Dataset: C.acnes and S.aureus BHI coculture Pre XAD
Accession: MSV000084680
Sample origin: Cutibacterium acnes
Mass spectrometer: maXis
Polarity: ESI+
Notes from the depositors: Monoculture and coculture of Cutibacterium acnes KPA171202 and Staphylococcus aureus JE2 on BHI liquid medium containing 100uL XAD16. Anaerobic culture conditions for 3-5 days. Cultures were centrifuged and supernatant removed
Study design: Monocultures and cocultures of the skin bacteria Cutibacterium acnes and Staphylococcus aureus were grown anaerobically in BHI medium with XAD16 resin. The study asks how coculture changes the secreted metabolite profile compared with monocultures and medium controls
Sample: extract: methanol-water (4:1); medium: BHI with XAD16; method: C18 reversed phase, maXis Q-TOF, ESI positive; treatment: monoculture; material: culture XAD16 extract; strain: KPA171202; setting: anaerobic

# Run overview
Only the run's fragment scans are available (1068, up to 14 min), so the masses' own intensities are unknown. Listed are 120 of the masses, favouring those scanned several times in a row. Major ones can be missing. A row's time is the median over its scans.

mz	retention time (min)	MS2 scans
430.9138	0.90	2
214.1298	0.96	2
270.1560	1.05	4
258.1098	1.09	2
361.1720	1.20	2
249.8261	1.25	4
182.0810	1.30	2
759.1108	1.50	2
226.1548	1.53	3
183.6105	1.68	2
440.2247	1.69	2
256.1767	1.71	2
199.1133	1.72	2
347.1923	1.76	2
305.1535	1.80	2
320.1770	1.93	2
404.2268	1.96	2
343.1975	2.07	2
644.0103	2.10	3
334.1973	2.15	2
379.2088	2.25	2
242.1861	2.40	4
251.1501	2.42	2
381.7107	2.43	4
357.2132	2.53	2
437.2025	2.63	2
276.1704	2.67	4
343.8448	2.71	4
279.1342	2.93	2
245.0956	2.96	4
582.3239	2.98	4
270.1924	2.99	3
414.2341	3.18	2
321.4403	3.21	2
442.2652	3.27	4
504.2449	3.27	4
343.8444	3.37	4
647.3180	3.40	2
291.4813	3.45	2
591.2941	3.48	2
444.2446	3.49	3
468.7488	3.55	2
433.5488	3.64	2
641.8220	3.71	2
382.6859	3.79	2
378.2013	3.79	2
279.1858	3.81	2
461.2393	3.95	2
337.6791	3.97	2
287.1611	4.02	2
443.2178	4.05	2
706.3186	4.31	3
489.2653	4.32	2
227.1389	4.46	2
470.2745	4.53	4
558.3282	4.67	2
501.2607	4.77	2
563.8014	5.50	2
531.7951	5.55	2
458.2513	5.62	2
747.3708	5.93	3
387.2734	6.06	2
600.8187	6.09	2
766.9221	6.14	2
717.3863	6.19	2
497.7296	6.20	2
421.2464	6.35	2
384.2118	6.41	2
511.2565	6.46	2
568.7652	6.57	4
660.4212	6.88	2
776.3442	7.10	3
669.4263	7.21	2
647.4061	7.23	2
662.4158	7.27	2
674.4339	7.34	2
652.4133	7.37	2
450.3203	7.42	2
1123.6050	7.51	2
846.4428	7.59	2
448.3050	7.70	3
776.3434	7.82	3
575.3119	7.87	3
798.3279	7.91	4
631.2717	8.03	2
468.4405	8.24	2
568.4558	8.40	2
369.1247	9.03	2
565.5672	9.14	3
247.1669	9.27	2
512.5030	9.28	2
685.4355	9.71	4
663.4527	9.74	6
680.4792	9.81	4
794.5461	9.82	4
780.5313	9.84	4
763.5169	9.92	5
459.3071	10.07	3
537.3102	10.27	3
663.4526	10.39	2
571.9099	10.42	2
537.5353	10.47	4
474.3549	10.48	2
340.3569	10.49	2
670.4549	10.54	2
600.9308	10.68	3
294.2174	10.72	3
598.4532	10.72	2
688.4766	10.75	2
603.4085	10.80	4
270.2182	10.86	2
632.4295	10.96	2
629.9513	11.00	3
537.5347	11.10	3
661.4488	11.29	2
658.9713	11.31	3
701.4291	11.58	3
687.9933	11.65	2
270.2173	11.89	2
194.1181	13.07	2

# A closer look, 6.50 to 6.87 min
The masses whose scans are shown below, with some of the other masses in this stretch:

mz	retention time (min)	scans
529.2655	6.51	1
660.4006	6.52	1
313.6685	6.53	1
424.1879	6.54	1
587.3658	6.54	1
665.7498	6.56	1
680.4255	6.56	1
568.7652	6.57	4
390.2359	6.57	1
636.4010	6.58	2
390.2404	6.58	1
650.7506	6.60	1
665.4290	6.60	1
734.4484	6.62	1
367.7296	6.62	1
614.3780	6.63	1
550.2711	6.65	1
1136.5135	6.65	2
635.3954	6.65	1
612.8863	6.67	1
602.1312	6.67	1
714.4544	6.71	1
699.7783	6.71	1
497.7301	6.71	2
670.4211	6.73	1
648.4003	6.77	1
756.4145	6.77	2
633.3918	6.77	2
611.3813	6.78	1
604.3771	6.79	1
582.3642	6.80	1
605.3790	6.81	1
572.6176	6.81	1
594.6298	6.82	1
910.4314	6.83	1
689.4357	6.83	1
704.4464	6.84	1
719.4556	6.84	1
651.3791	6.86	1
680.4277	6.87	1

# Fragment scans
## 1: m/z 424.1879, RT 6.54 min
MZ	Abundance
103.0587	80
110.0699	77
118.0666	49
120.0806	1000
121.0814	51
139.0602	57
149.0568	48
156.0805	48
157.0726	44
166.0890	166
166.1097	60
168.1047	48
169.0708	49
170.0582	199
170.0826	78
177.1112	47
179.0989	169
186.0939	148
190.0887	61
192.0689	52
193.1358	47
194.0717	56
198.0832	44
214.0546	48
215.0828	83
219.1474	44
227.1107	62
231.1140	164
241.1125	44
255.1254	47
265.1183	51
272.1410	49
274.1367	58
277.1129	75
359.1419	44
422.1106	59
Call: Ion C23H26N3O5+, likely [M+H]+ of C23H25N3O5; structure open. This scan alone may not settle the call.
Annotated peaks: 120.0806: C8H10N+; 139.0602: C4H11O5+; 149.0568: C4H9N2O4+; 156.0805: C11H10N+; 170.0582: C8H10O4+•; 170.0826: C8H12NO3+; 194.0717: C12H8N3+; 215.0828: C12H11N2O2+; 231.1140: C13H15N2O2+; 265.1183: C13H17N2O4+; 359.1419: C22H19N2O3+

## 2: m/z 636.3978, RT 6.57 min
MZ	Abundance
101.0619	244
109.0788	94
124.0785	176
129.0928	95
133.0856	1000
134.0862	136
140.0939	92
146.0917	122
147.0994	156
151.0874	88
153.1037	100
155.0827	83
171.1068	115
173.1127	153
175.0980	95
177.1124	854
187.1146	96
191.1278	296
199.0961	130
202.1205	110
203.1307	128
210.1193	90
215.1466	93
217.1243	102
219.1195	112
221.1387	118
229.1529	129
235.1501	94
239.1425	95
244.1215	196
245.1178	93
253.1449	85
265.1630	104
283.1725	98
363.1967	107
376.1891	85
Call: Low-mass fragments fit 153.1037 C8H13N2O+, 146.0917 C5H12N3O2+.

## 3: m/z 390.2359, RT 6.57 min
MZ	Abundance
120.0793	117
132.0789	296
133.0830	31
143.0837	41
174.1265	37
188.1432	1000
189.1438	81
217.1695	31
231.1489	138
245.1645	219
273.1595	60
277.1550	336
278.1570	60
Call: Tentative composition C21H32N3O4+.
Annotated peaks: 188.1432: C13H18N+; 231.1489: C14H19N2O+; 245.1645: C15H21N2O+; 273.1595: C16H21N2O2+; 277.1550: C15H21N2O3+

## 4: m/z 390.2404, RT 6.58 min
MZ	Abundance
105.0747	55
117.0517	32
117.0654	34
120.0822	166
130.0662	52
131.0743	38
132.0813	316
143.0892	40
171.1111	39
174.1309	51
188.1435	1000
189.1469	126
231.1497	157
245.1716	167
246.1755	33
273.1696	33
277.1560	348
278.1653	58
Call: Tentative composition C21H32N3O4+.
Annotated peaks: 130.0662: C9H8N+; 132.0813: C9H10N+; 188.1435: C13H18N+; 231.1497: C14H19N2O+; 277.1560: C15H21N2O3+; 278.1653: C18H20N3+

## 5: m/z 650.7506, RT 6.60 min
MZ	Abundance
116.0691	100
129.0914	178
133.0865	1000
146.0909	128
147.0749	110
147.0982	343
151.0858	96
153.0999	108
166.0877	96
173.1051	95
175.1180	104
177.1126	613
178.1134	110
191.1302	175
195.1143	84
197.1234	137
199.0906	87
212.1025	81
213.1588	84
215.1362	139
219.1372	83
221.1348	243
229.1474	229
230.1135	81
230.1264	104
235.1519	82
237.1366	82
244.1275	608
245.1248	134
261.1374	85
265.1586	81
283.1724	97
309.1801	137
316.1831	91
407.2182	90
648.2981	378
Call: Low-mass fragments fit 166.0877 C9H12NO2+.

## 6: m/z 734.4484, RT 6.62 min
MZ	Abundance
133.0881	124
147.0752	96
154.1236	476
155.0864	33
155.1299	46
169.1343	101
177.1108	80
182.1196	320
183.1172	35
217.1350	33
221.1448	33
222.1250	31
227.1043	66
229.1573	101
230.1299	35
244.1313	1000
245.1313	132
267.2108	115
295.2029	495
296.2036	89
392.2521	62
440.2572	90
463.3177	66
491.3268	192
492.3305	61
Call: Ion C36H60N7O9+, likely [M+H]+ of C36H59N7O9; structure open.
Annotated peaks: 154.1236: C9H16NO+; 169.1343: C9H17N2O+; 245.1313: C19H17+; 267.2108: C20H27+; 295.2029: C16H27N2O3+; 440.2572: C25H34N3O4+

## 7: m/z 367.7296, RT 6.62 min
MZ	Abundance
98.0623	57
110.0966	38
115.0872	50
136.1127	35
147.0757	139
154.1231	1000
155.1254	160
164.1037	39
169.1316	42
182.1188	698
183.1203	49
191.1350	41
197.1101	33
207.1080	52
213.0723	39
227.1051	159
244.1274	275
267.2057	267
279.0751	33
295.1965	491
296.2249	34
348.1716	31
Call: Low-mass fragments fit 147.0757 C5H11N2O3+, 115.0872 C5H11N2O+.

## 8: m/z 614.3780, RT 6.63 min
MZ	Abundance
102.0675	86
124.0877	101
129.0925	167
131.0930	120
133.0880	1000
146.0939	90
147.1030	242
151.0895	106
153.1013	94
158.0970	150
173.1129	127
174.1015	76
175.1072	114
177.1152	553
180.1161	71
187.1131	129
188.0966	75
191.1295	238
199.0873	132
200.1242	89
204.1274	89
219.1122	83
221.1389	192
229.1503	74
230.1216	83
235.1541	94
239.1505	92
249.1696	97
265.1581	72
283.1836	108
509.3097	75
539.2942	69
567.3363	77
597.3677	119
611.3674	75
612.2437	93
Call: Low-mass fragments fit 158.0970 C11H12N+.

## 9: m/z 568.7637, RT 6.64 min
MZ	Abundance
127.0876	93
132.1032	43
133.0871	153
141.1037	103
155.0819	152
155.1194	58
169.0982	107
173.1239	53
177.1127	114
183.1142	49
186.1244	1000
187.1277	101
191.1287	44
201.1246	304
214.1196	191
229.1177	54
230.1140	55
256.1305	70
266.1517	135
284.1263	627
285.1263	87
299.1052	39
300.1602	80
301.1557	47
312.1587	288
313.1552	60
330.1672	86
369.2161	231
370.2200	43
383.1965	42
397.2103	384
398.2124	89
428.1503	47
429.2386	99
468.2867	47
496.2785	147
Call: Low-mass fragments fit 155.1194 C8H15N2O+, 141.1037 C7H13N2O+, 127.0876 C6H11N2O+.

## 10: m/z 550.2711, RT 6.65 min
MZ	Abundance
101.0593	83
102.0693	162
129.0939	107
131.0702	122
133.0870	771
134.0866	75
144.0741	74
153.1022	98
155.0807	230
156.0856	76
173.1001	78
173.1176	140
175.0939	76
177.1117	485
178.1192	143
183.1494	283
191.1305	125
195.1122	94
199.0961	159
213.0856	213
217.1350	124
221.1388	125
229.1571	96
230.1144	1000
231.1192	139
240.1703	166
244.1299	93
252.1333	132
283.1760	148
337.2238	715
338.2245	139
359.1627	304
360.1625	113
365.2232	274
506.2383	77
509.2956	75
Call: No confident match or formula.

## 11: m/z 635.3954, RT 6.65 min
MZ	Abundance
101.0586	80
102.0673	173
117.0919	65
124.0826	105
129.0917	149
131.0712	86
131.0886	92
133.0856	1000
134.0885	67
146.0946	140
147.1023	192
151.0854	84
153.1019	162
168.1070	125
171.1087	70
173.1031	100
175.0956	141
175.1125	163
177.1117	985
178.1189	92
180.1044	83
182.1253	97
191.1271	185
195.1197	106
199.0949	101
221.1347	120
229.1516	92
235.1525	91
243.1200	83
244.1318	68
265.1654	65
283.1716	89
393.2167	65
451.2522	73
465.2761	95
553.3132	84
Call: Low-mass fragments fit 131.0712 C6H11O3+, 117.0919 C6H13O2+.

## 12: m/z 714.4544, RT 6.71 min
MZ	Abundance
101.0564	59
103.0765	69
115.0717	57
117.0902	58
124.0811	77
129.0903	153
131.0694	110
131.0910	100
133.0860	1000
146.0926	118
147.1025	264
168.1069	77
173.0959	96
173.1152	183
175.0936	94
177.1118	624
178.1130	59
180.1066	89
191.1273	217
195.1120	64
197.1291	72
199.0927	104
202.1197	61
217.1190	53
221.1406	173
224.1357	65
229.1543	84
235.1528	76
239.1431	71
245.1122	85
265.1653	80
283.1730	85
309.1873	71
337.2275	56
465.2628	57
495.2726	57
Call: Low-mass fragments fit 147.1025 C7H15O3+, 103.0765 C5H11O2+.

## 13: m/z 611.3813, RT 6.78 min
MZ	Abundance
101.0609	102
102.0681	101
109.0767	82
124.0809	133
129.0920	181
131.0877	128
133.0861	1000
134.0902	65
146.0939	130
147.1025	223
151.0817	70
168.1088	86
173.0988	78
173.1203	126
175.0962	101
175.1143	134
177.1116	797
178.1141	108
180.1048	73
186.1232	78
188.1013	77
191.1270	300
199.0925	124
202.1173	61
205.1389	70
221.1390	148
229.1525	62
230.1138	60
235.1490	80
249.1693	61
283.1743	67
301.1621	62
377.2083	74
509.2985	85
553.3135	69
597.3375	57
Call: Tentatively CCCCCCCCC=CCCCCCCCCOCCOCCOCCOCCOCCOC(=O)CS(=O)(=O)O or a related isomer (C30H58O10S, [M+H]+). This scan alone may not settle the call.
Annotated peaks: 101.0609: C5H9O2+; 129.0920: C7H13O2+; 133.0861: C6H13O3+; 147.1025: C7H15O3+; 173.0988: C9H17OS+; 175.0962: C8H15O4+; 175.1143: C9H19OS+; 177.1116: C8H17O4+; 191.1270: C9H19O4+; 221.1390: C10H21O5+; 235.1490: C18H19+; 301.1621: C19H25OS+

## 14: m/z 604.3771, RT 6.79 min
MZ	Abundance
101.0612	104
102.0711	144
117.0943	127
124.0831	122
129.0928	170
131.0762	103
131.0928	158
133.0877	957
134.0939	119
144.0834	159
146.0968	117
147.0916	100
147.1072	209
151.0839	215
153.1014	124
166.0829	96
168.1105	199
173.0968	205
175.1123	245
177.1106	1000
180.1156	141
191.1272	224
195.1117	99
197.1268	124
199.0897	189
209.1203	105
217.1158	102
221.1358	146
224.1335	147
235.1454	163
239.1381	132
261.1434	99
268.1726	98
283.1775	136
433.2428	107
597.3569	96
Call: Low-mass fragments fit 147.0916 C9H11N2+, 146.0968 C10H12N+.

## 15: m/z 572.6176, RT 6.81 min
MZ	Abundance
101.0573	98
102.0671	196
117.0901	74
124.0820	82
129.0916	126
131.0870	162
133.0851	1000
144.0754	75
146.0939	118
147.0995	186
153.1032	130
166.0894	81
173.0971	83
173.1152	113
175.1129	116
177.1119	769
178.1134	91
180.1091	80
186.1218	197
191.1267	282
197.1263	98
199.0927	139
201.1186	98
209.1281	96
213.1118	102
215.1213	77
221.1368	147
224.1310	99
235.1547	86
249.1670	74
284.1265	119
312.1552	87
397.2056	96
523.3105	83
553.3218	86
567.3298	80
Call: Low-mass fragments fit 153.1032 C8H13N2O+, 131.0870 C10H11+.

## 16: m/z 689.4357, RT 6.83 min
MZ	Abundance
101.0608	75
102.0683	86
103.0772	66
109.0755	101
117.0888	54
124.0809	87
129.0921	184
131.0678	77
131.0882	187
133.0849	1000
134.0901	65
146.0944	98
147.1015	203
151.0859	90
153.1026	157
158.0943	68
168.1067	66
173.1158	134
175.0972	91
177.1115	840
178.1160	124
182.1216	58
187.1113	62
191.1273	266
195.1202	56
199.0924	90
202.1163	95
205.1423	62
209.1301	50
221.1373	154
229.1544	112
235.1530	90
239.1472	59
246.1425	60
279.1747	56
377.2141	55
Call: Low-mass fragments fit 129.0921 C7H13O2+, 101.0608 C5H9O2+.

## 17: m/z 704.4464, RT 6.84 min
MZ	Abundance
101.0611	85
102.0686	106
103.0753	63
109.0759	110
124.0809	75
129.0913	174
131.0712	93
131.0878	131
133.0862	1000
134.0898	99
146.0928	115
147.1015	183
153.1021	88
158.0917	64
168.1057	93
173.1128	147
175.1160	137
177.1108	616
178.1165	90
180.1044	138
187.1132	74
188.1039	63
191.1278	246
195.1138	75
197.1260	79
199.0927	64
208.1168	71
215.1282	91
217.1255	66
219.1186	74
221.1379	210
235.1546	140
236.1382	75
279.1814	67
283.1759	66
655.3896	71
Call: Low-mass fragments fit 109.0759 C6H9N2+, 101.0611 C5H9O2+.

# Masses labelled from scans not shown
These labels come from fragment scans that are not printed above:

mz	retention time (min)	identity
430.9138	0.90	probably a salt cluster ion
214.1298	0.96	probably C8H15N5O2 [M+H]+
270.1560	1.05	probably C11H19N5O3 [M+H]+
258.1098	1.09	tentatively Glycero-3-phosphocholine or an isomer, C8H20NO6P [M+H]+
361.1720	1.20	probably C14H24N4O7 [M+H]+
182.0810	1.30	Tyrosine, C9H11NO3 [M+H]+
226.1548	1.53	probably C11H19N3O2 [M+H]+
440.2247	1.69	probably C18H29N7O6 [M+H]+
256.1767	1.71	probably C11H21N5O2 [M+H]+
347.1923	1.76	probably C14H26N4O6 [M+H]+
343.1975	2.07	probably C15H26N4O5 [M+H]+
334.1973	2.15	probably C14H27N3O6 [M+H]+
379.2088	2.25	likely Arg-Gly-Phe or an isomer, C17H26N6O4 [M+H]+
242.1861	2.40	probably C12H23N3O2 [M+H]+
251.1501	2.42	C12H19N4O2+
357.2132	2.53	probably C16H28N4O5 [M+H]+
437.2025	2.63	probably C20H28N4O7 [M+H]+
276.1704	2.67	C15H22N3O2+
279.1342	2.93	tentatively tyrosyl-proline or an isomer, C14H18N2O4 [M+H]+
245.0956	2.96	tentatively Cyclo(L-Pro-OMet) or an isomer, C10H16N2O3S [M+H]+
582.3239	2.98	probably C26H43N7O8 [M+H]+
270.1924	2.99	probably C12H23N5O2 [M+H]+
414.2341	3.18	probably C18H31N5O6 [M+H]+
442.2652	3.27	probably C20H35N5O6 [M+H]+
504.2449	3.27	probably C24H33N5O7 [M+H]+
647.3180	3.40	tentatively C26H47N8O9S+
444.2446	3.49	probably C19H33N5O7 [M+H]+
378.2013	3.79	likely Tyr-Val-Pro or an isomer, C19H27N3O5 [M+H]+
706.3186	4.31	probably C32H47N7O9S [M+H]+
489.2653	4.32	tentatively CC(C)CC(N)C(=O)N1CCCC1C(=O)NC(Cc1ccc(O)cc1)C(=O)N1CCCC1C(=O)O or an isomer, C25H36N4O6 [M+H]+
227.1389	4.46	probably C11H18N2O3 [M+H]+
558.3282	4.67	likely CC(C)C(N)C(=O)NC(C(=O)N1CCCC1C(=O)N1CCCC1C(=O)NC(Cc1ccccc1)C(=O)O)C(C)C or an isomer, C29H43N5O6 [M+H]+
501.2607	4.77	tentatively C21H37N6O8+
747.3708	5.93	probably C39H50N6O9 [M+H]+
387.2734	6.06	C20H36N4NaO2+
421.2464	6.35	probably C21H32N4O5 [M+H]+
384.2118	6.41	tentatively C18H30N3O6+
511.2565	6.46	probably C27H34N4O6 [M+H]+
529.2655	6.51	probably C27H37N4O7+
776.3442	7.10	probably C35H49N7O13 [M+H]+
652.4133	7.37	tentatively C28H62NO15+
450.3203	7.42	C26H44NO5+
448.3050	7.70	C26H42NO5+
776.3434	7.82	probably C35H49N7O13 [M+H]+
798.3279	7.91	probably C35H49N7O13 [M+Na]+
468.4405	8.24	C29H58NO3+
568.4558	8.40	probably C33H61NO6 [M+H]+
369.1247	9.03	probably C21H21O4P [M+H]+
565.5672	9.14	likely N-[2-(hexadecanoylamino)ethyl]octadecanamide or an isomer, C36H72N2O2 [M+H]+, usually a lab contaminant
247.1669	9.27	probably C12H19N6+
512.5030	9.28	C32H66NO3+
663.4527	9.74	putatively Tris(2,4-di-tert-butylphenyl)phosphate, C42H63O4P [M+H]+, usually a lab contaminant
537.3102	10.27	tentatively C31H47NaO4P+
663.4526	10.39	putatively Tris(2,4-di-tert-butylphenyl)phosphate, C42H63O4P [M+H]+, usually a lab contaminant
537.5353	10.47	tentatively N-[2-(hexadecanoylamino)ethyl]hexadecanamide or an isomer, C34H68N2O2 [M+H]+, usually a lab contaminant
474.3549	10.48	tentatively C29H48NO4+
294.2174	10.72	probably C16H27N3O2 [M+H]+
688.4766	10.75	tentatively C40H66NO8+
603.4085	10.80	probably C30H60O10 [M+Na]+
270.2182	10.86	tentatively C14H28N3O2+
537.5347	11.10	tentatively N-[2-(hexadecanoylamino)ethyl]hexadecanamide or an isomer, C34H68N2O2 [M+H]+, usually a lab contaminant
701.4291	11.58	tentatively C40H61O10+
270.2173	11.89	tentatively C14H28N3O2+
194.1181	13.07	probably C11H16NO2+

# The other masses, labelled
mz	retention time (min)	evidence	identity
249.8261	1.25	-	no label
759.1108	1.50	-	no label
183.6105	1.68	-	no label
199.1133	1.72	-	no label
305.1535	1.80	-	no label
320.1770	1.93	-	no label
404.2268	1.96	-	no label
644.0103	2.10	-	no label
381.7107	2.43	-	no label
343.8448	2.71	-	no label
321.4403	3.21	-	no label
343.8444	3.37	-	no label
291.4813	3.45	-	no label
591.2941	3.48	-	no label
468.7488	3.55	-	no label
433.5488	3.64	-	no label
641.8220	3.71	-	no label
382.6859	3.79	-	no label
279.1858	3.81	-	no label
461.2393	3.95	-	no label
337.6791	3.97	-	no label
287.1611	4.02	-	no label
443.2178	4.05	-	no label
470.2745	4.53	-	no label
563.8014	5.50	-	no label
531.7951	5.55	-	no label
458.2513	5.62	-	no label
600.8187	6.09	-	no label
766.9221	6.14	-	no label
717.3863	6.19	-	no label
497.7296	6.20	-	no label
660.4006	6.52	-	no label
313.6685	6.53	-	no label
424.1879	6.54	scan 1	probably C23H25N3O5 [M+H]+
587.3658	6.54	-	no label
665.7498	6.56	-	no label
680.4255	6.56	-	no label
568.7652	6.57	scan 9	no label
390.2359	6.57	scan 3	tentatively C21H32N3O4+
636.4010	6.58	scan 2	no label
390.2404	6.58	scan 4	tentatively C21H32N3O4+
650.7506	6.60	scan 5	no label
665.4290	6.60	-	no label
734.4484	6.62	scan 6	probably C36H59N7O9 [M+H]+
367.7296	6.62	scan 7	no label
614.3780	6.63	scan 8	no label
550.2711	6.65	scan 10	no label
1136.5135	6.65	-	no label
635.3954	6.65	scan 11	no label
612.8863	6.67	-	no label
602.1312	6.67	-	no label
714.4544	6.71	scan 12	no label
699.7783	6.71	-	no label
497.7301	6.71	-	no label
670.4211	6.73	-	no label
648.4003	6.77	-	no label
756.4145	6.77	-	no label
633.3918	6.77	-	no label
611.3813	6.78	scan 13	tentatively CCCCCCCCC=CCCCCCCCCOCCOCCOCCOCCOCCOC(=O)CS(=O)(=O)O or an isomer, C30H58O10S [M+H]+, usually a lab contaminant
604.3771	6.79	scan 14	no label
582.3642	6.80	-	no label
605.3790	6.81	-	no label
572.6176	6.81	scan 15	no label
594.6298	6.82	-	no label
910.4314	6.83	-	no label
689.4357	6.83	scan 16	no label
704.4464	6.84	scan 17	no label
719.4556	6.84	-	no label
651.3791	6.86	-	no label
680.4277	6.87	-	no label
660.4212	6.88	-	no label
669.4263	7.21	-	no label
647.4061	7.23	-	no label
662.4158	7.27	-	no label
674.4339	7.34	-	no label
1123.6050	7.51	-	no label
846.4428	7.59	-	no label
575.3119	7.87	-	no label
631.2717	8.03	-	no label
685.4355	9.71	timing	probably [M+Na]+ of the molecule that gives 663.4527 (putatively Tris(2,4-di-tert-butylphenyl)phosphate), usually a lab contaminant
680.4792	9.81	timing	probably [M+NH4]+ of the molecule that gives 663.4527 (putatively Tris(2,4-di-tert-butylphenyl)phosphate), usually a lab contaminant
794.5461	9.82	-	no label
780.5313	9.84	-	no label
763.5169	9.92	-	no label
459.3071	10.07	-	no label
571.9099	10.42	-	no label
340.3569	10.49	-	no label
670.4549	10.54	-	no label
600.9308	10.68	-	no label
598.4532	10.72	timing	probably [M+NH4]+ of the molecule that gives 603.4085 (C30H60O10)
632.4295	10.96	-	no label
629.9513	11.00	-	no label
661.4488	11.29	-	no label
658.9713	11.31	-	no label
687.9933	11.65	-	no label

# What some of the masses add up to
- At 9.74 min, 3 masses probably come from one molecule, putatively Tris(2,4-di-tert-butylphenyl)phosphate (C42H63O4P), usually a lab contaminant: 663.4527 [M+H]+, 685.4355 [M+Na]+ and 680.4792 [M+NH4]+.
- At 10.80 min, 2 masses probably come from one molecule, C30H60O10: 603.4085 [M+Na]+ and 598.4532 [M+NH4]+.